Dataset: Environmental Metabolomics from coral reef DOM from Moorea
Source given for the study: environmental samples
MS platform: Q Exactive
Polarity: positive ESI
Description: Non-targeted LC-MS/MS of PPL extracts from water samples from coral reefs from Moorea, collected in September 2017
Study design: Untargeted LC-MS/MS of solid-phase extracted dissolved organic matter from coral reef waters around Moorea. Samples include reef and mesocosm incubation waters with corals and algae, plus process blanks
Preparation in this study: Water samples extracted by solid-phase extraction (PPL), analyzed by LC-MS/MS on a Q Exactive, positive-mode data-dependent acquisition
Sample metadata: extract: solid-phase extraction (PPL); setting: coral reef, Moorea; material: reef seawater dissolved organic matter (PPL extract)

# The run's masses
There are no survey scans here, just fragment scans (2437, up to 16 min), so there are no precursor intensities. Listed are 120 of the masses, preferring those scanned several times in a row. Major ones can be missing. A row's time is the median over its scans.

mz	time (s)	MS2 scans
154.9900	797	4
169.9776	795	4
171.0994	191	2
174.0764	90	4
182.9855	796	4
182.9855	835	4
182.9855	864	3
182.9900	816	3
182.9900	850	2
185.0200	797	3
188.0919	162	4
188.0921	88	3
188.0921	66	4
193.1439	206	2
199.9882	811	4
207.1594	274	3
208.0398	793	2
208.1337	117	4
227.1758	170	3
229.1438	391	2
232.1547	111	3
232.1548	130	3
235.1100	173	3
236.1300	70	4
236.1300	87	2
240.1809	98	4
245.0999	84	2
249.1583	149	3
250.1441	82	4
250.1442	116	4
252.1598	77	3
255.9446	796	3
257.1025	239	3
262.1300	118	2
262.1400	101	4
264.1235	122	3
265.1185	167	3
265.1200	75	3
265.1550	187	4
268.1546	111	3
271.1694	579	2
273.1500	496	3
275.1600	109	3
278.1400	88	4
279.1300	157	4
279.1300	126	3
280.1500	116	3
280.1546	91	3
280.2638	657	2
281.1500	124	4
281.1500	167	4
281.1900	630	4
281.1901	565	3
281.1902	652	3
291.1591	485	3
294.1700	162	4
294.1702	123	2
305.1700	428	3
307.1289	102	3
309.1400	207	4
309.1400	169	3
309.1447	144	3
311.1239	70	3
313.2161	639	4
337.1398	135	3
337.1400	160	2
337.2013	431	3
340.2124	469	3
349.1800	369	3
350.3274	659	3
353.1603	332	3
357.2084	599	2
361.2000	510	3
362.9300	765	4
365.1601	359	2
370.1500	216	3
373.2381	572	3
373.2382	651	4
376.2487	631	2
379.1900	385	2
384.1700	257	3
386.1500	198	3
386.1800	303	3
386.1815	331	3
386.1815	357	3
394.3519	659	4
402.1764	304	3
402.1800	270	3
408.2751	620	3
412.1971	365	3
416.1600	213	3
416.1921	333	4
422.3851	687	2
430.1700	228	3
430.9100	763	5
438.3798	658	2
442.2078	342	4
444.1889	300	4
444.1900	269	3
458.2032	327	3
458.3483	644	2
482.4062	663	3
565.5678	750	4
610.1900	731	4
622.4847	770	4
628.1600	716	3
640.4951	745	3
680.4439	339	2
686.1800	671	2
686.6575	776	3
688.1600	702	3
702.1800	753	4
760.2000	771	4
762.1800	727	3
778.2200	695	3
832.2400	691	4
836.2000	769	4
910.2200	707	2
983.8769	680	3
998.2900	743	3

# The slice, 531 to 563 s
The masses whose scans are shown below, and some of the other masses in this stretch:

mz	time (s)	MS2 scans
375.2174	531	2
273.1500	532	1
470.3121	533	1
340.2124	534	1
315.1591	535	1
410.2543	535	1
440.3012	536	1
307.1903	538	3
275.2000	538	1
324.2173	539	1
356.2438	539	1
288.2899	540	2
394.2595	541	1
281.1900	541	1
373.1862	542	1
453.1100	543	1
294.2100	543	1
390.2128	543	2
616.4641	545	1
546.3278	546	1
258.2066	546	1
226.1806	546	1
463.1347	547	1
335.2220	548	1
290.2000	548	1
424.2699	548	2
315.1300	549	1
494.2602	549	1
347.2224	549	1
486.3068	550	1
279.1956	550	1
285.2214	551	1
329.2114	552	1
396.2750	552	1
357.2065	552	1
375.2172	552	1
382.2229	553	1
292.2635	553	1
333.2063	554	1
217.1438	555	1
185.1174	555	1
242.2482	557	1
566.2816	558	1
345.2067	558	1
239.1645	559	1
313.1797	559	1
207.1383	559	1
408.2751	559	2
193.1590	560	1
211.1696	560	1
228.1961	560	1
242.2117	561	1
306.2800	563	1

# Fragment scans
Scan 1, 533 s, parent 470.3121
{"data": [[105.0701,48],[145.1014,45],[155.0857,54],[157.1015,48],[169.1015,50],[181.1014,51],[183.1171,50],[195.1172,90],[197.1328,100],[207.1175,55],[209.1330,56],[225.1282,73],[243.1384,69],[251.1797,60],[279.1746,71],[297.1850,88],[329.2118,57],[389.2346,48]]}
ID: Best ion formula, uncertain: C25H44NO7+. Confidence 0.56.
Annotated peaks:
  251.1797: C19H23+
  243.1384: C16H19O2+
  225.1282: C16H17O+
  209.1330: C16H17+
  207.1175: C16H15+
  197.1328: C15H17+
  195.1172: C15H15+
  183.1171: C14H15+
  181.1014: C14H13+
  169.1015: C13H13+
  157.1015: C12H13+
  155.0857: C12H11+
  105.0701: C8H9+

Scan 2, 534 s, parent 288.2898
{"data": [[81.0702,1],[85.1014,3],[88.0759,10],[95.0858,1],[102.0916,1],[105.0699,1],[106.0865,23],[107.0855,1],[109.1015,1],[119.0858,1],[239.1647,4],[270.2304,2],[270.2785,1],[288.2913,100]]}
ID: Ion formula C17H38NO2+; adduct and structure open. Confidence 1.00.
Annotated peaks:
  288.2913: precursor
  109.1015: C8H13+
  107.0855: C8H11+
  95.0858: C7H11+
  85.1014: C6H13+
  81.0702: C6H9+

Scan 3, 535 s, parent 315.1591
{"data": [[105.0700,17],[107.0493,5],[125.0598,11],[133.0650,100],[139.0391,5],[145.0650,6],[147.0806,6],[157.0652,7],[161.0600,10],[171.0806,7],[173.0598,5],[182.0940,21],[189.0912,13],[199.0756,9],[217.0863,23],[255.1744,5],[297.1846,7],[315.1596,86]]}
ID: Ion C19H23O4+, likely [M+H]+ of C19H22O4; structure open. Confidence 0.92.
Annotated peaks:
  315.1596: precursor
  217.0863: C13H13O3+
  199.0756: C13H11O2+
  189.0912: C12H13O2+
  182.0940: C10H14O3+•
  173.0598: C11H9O2+
  171.0806: C12H11O+
  161.0600: C10H9O2+
  157.0652: C11H9O+
  147.0806: C10H11O+
  145.0650: C10H9O+
  139.0391: C7H7O3+
  133.0650: C9H9O+
  125.0598: C7H9O2+
  107.0493: C7H7O+
  105.0700: C8H9+

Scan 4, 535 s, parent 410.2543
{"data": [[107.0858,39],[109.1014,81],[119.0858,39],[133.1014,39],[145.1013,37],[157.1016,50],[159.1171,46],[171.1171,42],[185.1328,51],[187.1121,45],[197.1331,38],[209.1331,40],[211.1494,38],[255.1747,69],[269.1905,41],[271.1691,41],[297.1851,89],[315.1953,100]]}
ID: Ion C22H36NO6+, likely [M+NH4]+ of C22H32O6; structure open. Confidence 0.98.
Annotated peaks:
  315.1953: C20H27O3+
  297.1851: C20H25O2+
  269.1905: C19H25O+
  211.1494: C16H19+
  209.1331: C16H17+
  197.1331: C15H17+
  187.1121: C13H15O+
  185.1328: C14H17+
  171.1171: C13H15+
  159.1171: C12H15+
  157.1016: C12H13+
  133.1014: C10H13+
  119.0858: C9H11+
  109.1014: C8H13+
  107.0858: C8H11+

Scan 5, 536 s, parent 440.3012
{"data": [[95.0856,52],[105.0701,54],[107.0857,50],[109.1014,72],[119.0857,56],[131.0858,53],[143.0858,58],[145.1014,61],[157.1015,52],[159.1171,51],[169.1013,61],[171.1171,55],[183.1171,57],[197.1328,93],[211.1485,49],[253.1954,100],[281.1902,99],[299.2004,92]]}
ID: Ion C24H42NO6+, likely [M+NH4]+ of C24H38O6; structure open. Confidence 0.99.
Annotated peaks:
  211.1485: C16H19+
  197.1328: C15H17+
  183.1171: C14H15+
  171.1171: C13H15+
  169.1013: C13H13+
  159.1171: C12H15+
  157.1015: C12H13+
  143.0858: C11H11+
  131.0858: C10H11+
  119.0857: C9H11+
  109.1014: C8H13+
  107.0857: C8H11+
  105.0701: C8H9+
  95.0856: C7H11+

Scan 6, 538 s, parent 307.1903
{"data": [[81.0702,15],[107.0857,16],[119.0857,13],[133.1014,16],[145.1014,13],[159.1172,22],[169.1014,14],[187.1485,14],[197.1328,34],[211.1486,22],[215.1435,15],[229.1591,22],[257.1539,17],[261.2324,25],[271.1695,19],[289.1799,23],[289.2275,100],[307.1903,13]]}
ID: Best ion formula, uncertain: C18H27O4+. Confidence 0.72.
Annotated peaks:
  307.1903: precursor
  289.1799: C18H25O3+
  271.1695: C18H23O2+
  257.1539: C17H21O2+
  229.1591: C16H21O+
  215.1435: C15H19O+
  211.1486: C16H19+
  197.1328: C15H17+
  187.1485: C14H19+
  159.1172: C12H15+
  133.1014: C10H13+
  119.0857: C9H11+
  107.0857: C8H11+
  81.0702: C6H9+

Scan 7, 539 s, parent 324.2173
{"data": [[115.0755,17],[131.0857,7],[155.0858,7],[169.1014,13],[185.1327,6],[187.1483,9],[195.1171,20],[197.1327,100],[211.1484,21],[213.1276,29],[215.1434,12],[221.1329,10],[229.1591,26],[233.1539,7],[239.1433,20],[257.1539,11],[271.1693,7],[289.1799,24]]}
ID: Ion formula C18H30NO4+; adduct and structure open. Confidence 1.00.
Annotated peaks:
  289.1799: C18H25O3+
  271.1693: C18H23O2+
  257.1539: C17H21O2+
  239.1433: C17H19O+
  233.1539: C15H21O2+
  229.1591: C16H21O+
  221.1329: C17H17+
  215.1434: C15H19O+
  213.1276: C15H17O+
  211.1484: C16H19+
  197.1327: C15H17+
  195.1171: C15H15+
  187.1483: C14H19+
  169.1014: C13H13+
  155.0858: C12H11+
  131.0857: C10H11+
  115.0755: C6H11O2+

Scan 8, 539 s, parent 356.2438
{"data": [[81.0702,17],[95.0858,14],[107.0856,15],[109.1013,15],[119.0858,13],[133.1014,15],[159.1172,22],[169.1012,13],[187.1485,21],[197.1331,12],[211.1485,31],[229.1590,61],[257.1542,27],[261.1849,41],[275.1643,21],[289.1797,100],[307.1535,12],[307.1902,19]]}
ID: Ion C19H34NO5+, likely [M+NH4]+ of C19H30O5; structure open. Confidence 0.94.
Annotated peaks:
  307.1902: C18H27O4+
  289.1797: C18H25O3+
  275.1643: C17H23O3+
  261.1849: C17H25O2+
  257.1542: C17H21O2+
  229.1590: C16H21O+
  211.1485: C16H19+
  187.1485: C14H19+
  169.1012: C13H13+
  159.1172: C12H15+
  133.1014: C10H13+
  119.0858: C9H11+
  109.1013: C8H13+
  107.0856: C8H11+
  95.0858: C7H11+
  81.0702: C6H9+

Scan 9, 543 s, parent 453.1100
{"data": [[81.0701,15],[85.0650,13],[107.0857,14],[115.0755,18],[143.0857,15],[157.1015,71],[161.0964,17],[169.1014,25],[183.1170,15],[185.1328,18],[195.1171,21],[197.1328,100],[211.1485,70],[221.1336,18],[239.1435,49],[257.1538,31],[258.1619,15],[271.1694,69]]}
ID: Low-mass fragments fit 169.1014 C13H13+, 157.1015 C12H13+, 143.0857 C11H11+, 115.0755 C6H11O2+, 107.0857 C8H11+, 85.0650 C5H9O+, 81.0701 C6H9+. Candidate ion formulas, none certain: C20H23Cl2N4O4+, score 0.19.

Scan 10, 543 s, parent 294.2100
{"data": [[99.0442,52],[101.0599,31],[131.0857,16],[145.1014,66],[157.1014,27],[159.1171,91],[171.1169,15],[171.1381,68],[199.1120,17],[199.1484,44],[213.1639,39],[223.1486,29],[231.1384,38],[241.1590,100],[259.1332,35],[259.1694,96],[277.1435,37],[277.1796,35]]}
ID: Unknown.

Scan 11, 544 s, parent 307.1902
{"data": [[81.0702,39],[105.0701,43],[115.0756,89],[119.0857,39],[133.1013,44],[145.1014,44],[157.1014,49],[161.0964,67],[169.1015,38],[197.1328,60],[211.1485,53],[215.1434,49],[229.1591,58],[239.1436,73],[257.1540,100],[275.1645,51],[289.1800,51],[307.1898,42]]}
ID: Best ion formula, uncertain: C18H27O4+. A better scan would help confirm this. Confidence 0.86.
Annotated peaks:
  307.1898: precursor
  289.1800: C18H25O3+
  275.1645: C17H23O3+
  257.1540: C17H21O2+
  239.1436: C17H19O+
  229.1591: C16H21O+
  215.1434: C15H19O+
  211.1485: C16H19+
  197.1328: C15H17+
  161.0964: C11H13O+
  157.1014: C12H13+
  133.1013: C10H13+
  119.0857: C9H11+
  115.0756: C6H11O2+
  105.0701: C8H9+
  81.0702: C6H9+

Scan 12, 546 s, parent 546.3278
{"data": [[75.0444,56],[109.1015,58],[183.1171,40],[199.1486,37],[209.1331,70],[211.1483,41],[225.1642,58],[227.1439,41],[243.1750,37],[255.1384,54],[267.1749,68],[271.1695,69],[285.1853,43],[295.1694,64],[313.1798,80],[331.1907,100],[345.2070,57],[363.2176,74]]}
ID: Ion C27H48NO10+, likely [M+NH4]+ of C27H44O10; structure open. Confidence 0.81.
Annotated peaks:
  295.1694: C20H23O2+
  285.1853: C19H25O2+
  271.1695: C18H23O2+
  267.1749: C19H23O+
  255.1384: C17H19O2+
  243.1750: C17H23O+
  227.1439: C16H19O+
  225.1642: C17H21+
  211.1483: C16H19+
  209.1331: C16H17+
  199.1486: C15H19+
  183.1171: C14H15+
  109.1015: C8H13+
  75.0444: C3H7O2+

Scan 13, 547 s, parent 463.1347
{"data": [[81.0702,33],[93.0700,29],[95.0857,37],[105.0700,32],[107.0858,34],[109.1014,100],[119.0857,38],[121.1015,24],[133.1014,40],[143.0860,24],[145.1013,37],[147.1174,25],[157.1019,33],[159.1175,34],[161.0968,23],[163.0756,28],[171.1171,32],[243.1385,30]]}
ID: Low-mass fragments fit 171.1171 C13H15+, 159.1175 C12H15+, 157.1019 C12H13+, 147.1174 C11H15+, 143.0860 C11H11+, 133.1014 C10H13+, 121.1015 C9H13+, 119.0857 C9H11+, 109.1014 C8H13+, 107.0858 C8H11+, 105.0700 C8H9+, 95.0857 C7H11+, 93.0700 C7H9+, 81.0702 C6H9+. Candidate ion formulas, none certain: C21H23N2O10+, score 0.28.

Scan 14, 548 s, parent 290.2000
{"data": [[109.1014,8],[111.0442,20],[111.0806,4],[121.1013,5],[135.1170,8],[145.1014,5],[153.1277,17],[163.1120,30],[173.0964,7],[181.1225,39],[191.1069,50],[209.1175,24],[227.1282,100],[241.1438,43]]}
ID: Low-mass fragments fit 153.1277 C10H17O+, 109.1014 C8H13+.

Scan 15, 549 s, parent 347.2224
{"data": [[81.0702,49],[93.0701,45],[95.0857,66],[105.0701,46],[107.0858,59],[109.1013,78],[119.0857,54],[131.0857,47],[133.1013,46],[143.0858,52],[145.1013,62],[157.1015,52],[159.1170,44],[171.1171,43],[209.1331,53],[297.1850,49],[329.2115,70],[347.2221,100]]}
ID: Ion formula C21H31O4+; adduct and structure open. Confidence 1.00.
Annotated peaks:
  347.2221: precursor
  329.2115: C21H29O3+
  297.1850: C20H25O2+
  171.1171: C13H15+
  159.1170: C12H15+
  157.1015: C12H13+
  143.0858: C11H11+
  133.1013: C10H13+
  131.0857: C10H11+
  119.0857: C9H11+
  109.1013: C8H13+
  107.0858: C8H11+
  105.0701: C8H9+
  95.0857: C7H11+
  93.0701: C7H9+
  81.0702: C6H9+

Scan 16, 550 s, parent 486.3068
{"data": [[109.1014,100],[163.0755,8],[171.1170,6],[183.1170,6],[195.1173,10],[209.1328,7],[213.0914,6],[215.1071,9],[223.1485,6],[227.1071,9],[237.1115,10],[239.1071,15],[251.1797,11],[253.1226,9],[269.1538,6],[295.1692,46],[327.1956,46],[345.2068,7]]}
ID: Best ion formula, uncertain: C25H44NO8+. The call may need more than this one scan. Confidence 0.66.
Annotated peaks:
  253.1226: C17H17O2+
  251.1797: C19H23+
  239.1071: C16H15O2+
  237.1115: C13H17O4+
  227.1071: C15H15O2+
  223.1485: C17H19+
  215.1071: C14H15O2+
  213.0914: C14H13O2+
  209.1328: C16H17+
  195.1173: C15H15+
  183.1170: C14H15+
  171.1170: C13H15+
  163.0755: C10H11O2+
  109.1014: C8H13+

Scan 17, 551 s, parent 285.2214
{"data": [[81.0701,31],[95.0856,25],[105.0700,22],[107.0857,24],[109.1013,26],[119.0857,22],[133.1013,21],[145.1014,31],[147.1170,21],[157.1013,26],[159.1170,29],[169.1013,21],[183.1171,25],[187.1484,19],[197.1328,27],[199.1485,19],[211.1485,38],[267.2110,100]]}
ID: Ion formula C20H29O+; adduct and structure open. Confidence 1.00.
Annotated peaks:
  267.2110: C20H27+
  211.1485: C16H19+
  199.1485: C15H19+
  197.1328: C15H17+
  187.1484: C14H19+
  183.1171: C14H15+
  169.1013: C13H13+
  159.1170: C12H15+
  157.1013: C12H13+
  147.1170: C11H15+
  133.1013: C10H13+
  119.0857: C9H11+
  109.1013: C8H13+
  107.0857: C8H11+
  105.0700: C8H9+
  95.0856: C7H11+
  81.0701: C6H9+

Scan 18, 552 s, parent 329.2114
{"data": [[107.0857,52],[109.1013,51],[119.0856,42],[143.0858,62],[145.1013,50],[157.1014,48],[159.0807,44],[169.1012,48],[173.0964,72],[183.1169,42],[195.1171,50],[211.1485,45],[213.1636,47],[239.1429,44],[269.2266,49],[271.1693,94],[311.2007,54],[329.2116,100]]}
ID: Ion formula C21H29O3+; adduct and structure open. Confidence 1.00.
Annotated peaks:
  329.2116: precursor
  311.2007: C21H27O2+
  271.1693: C18H23O2+
  239.1429: C17H19O+
  213.1636: C16H21+
  211.1485: C16H19+
  195.1171: C15H15+
  183.1169: C14H15+
  173.0964: C12H13O+
  169.1012: C13H13+
  159.0807: C11H11O+
  157.1014: C12H13+
  143.0858: C11H11+
  119.0856: C9H11+
  109.1013: C8H13+
  107.0857: C8H11+

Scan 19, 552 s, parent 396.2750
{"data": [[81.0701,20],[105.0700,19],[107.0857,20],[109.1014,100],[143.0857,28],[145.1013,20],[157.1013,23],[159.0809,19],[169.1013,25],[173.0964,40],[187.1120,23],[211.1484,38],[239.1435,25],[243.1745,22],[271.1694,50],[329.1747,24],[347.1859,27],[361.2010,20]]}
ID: Ion C22H38NO5+, likely [M+NH4]+ of C22H34O5; structure open. Confidence 0.86.
Annotated peaks:
  211.1484: C16H19+
  187.1120: C13H15O+
  173.0964: C12H13O+
  169.1013: C13H13+
  159.0809: C11H11O+
  157.1013: C12H13+
  143.0857: C11H11+
  109.1014: C8H13+
  107.0857: C8H11+
  105.0700: C8H9+
  81.0701: C6H9+

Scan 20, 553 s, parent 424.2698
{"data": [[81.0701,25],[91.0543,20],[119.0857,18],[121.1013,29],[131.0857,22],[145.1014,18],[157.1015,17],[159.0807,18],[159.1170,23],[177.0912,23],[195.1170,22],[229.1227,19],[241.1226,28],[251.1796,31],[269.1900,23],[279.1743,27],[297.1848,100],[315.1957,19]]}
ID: Ion C23H38NO6+, likely [M+NH4]+ of C23H34O6; structure open. Confidence 0.99.
Annotated peaks:
  315.1957: C20H27O3+
  297.1848: C20H25O2+
  279.1743: C20H23O+
  229.1227: C15H17O2+
  195.1170: C15H15+
  177.0912: C11H13O2+
  159.1170: C12H15+
  159.0807: C11H11O+
  157.1015: C12H13+
  131.0857: C10H11+
  121.1013: C9H13+
  119.0857: C9H11+
  91.0543: C7H7+
  81.0701: C6H9+

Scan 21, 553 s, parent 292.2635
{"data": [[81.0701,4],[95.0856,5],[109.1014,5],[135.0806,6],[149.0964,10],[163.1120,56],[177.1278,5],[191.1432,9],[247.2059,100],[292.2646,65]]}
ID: Ion formula C19H34NO+; adduct and structure open. Confidence 1.00.
Annotated peaks:
  292.2646: precursor
  247.2059: C17H27O+
  191.1432: C13H19O+
  177.1278: C12H17O+
  163.1120: C11H15O+
  149.0964: C10H13O+
  135.0806: C9H11O+
  109.1014: C8H13+
  95.0856: C7H11+
  81.0701: C6H9+

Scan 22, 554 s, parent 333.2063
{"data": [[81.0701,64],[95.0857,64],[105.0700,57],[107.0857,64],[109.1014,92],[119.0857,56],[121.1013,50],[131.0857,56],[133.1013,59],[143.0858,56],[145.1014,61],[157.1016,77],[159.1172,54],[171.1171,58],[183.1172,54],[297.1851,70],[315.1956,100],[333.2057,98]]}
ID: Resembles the [M+H-H2O]+ spectrum of 7-hydroxy-10-(hydroxymethyl)-4,8,11,15-tetramethylbicyclo[11.2.0]pentadeca-4,8,14-trien-6-one (CC1=CC(=O)C(O)C(C)=CC(CO)C(C)CC2C=C(C)C2CC1, m/z 301.2162); the precursor differs by +O2. That gives C20H29O4+. The scaffold is a hypothesis.
Annotated peaks:
  333.2057: precursor
  315.1956: C20H27O3+
  297.1851: C20H25O2+
  171.1171: C13H15+
  159.1172: C12H15+
  157.1016: C12H13+
  143.0858: C11H11+
  133.1013: C10H13+
  131.0857: C10H11+
  121.1013: C9H13+
  119.0857: C9H11+
  109.1014: C8H13+
  107.0857: C8H11+
  105.0700: C8H9+
  95.0857: C7H11+
  81.0701: C6H9+

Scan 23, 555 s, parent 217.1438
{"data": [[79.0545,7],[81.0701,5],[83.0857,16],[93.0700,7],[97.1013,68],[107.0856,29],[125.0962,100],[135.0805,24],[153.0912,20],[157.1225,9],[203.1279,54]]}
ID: Likely Dimethyl azelate, COC(=O)CCCCCCCC(=O)OC (C11H20O4, [M+H]+). Confidence 0.71. Likely class: Fatty Acyls.
Chance of each structure for C11H20O4 [M+H]+:
  Dimethyl azelate, COC(=O)CCCCCCCC(=O)OC, p=71%
  10-Methoxy-10-oxodecanoic acid, COC(=O)CCCCCCCCC(=O)O, p=4%
  other, p=25%
Annotated peaks:
  203.1279: C10H19O4+
  157.1225: C9H17O2+ from *CCCCCCCC(=O)OC
  153.0912: C9H13O2+
  135.0805: C9H11O+
  125.0962: C8H13O+
  107.0856: C8H11+
  97.1013: C7H13+
  93.0700: C7H9+
  83.0857: C6H11+
  81.0701: C6H9+
  79.0545: C6H7+

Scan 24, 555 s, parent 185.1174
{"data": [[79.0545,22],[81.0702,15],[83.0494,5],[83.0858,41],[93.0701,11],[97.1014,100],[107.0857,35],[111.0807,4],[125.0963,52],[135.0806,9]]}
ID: Ion formula C10H17O3+; adduct and structure open. Confidence 1.00.
Annotated peaks:
  135.0806: C9H11O+
  125.0963: C8H13O+
  111.0807: C7H11O+
  107.0857: C8H11+
  97.1014: C7H13+
  93.0701: C7H9+
  83.0858: C6H11+
  83.0494: C5H7O+
  81.0702: C6H9+
  79.0545: C6H7+

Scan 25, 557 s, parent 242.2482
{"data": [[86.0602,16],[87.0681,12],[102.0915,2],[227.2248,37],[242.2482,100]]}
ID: Ion formula C15H32NO+; adduct and structure open. Confidence 0.97.
Annotated peaks:
  242.2482: precursor
  102.0915: C5H12NO+
  86.0602: C4H8NO+

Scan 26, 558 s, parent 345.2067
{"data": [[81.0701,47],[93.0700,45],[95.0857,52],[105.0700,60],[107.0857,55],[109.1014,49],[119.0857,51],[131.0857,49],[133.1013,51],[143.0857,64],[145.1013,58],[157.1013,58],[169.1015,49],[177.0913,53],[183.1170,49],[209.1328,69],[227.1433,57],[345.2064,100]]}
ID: Ion formula C21H29O4+; adduct and structure open. Confidence 1.00.
Annotated peaks:
  345.2064: precursor
  227.1433: C16H19O+
  209.1328: C16H17+
  183.1170: C14H15+
  177.0913: C11H13O2+
  169.1015: C13H13+
  157.1013: C12H13+
  143.0857: C11H11+
  133.1013: C10H13+
  131.0857: C10H11+
  119.0857: C9H11+
  109.1014: C8H13+
  107.0857: C8H11+
  105.0700: C8H9+
  95.0857: C7H11+
  93.0700: C7H9+
  81.0701: C6H9+

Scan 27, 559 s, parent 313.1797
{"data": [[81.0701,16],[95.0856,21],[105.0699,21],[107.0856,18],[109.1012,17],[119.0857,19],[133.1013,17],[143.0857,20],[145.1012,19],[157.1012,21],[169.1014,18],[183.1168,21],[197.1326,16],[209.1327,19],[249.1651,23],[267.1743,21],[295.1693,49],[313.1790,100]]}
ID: Ion formula C20H25O3+; adduct and structure open. Confidence 1.00.
Annotated peaks:
  313.1790: precursor
  295.1693: C20H23O2+
  267.1743: C19H23O+
  249.1651: C19H21+
  209.1327: C16H17+
  197.1326: C15H17+
  183.1168: C14H15+
  169.1014: C13H13+
  157.1012: C12H13+
  143.0857: C11H11+
  133.1013: C10H13+
  119.0857: C9H11+
  109.1012: C8H13+
  107.0856: C8H11+
  105.0699: C8H9+
  95.0856: C7H11+
  81.0701: C6H9+

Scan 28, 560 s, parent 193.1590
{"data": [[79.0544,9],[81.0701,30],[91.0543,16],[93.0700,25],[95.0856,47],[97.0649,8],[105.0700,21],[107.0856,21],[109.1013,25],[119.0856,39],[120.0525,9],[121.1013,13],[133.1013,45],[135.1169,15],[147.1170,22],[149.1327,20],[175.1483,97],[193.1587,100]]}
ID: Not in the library, but it fragments like b-Caryophyllene oxide (C=C1CCC2OC2(C)CCC2C1CC2(C)C) offset by -28.0313 = -C2H4. So [M+H]+ of C13H20O. The formula is firmer than the structure.
Annotated peaks:
  193.1587: precursor
  175.1483: C13H19+
  149.1327: C11H17+
  147.1170: C11H15+
  135.1169: C10H15+
  133.1013: C10H13+
  121.1013: C9H13+
  119.0856: C9H11+
  109.1013: C8H13+
  107.0856: C8H11+
  105.0700: C8H9+
  97.0649: C6H9O+
  95.0856: C7H11+
  93.0700: C7H9+
  91.0543: C7H7+
  81.0701: C6H9+
  79.0544: C6H7+

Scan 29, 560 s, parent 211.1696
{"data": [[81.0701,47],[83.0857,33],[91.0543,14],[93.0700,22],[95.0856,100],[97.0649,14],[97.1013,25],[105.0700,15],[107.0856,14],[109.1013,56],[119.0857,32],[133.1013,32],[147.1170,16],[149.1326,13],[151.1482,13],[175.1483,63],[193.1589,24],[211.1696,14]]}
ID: Level 3: related to the [M+H-H2O]+ ion of 3-hydroxylauric acid, CCCCCCCCCC(O)CC(=O)O, with +C (+12.0000 Da). That gives C13H23O2+. The formula is firmer than the structure.
Annotated peaks:
  211.1696: precursor
  193.1589: C13H21O+
  175.1483: C13H19+
  151.1482: C11H19+
  149.1326: C11H17+
  147.1170: C11H15+
  133.1013: C10H13+
  109.1013: C8H13+
  107.0856: C8H11+
  105.0700: C8H9+
  97.1013: C7H13+
  97.0649: C6H9O+
  95.0856: C7H11+
  93.0700: C7H9+
  91.0543: C7H7+
  83.0857: C6H11+
  81.0701: C6H9+

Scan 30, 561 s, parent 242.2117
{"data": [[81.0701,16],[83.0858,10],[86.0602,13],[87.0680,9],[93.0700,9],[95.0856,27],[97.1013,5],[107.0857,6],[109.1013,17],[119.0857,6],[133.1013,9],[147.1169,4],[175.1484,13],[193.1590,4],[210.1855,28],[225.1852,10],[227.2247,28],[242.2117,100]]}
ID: Ion C14H28NO2+, likely [M+H]+ of C14H27NO2; structure open. Confidence 0.85.
Chance of each structure for C14H27NO2 [M+H]+:
  methyl (Z)-13-aminotridec-8-enoate, COC(=O)CCCCCCC=CCCCCN, p=22%
  14-aminotetradec-9-enoic acid, NCCCCC=CCCCCCCCC(=O)O, p=3%
  other, p=75%
Annotated peaks:
  242.2117: precursor
  225.1852: C14H25O2+
  210.1855: C13H24NO+
  193.1590: C13H21O+
  175.1484: C13H19+
  147.1169: C11H15+
  133.1013: C10H13+
  119.0857: C9H11+
  109.1013: C8H13+
  107.0857: C8H11+
  97.1013: C7H13+
  95.0856: C7H11+
  93.0700: C7H9+
  86.0602: C4H8NO+
  83.0858: C6H11+
  81.0701: C6H9+

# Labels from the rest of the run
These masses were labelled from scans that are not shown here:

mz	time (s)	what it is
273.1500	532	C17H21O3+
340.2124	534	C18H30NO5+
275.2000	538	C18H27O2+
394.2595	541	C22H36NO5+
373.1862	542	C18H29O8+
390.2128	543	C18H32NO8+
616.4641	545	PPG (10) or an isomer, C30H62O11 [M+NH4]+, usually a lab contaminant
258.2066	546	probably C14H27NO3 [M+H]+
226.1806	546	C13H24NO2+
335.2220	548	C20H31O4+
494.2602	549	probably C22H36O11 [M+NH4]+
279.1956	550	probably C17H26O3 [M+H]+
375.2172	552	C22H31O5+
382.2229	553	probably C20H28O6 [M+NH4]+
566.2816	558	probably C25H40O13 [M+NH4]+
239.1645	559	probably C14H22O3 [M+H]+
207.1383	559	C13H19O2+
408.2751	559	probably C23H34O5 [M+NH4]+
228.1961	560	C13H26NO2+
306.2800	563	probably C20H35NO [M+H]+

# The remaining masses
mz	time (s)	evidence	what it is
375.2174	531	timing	probably [M+H-H2O]+ of the molecule that gives 410.2543 (C22H32O6)
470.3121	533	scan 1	tentatively C25H44NO7+
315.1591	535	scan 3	probably C19H22O4 [M+H]+
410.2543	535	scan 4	probably C22H32O6 [M+NH4]+
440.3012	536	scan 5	probably C24H38O6 [M+NH4]+
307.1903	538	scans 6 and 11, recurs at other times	tentatively C18H27O4+ (perhaps background, or a peak's tail)
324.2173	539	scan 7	C18H30NO4+
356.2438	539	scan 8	probably C19H30O5 [M+NH4]+
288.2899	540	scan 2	C17H38NO2+
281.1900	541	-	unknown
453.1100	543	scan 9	unknown
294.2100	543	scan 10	unknown
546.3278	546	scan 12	probably C27H44O10 [M+NH4]+
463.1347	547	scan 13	unknown
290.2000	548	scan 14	unknown
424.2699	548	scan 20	probably C23H34O6 [M+NH4]+
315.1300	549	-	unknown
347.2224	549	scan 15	C21H31O4+
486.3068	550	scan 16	tentatively C25H44NO8+
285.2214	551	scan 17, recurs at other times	C20H29O+ (perhaps background, or a peak's tail)
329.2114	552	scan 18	C21H29O3+
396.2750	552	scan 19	probably C22H34O5 [M+NH4]+
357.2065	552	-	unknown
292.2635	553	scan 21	C19H34NO+
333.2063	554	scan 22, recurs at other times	C20H29O4+ (perhaps background, or a peak's tail)
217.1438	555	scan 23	likely Dimethyl azelate, C11H20O4 [M+H]+
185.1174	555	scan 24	C10H17O3+
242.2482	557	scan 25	C15H32NO+
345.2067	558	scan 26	C21H29O4+
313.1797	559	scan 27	C20H25O3+
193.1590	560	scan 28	probably C13H20O [M+H]+
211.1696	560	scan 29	C13H23O2+
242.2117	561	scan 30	probably C14H27NO2 [M+H]+

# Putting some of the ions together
- At 535 s, 2 masses probably come from one molecule, C22H32O6: 410.2543 [M+NH4]+ and 375.2174 [M+H-H2O]+.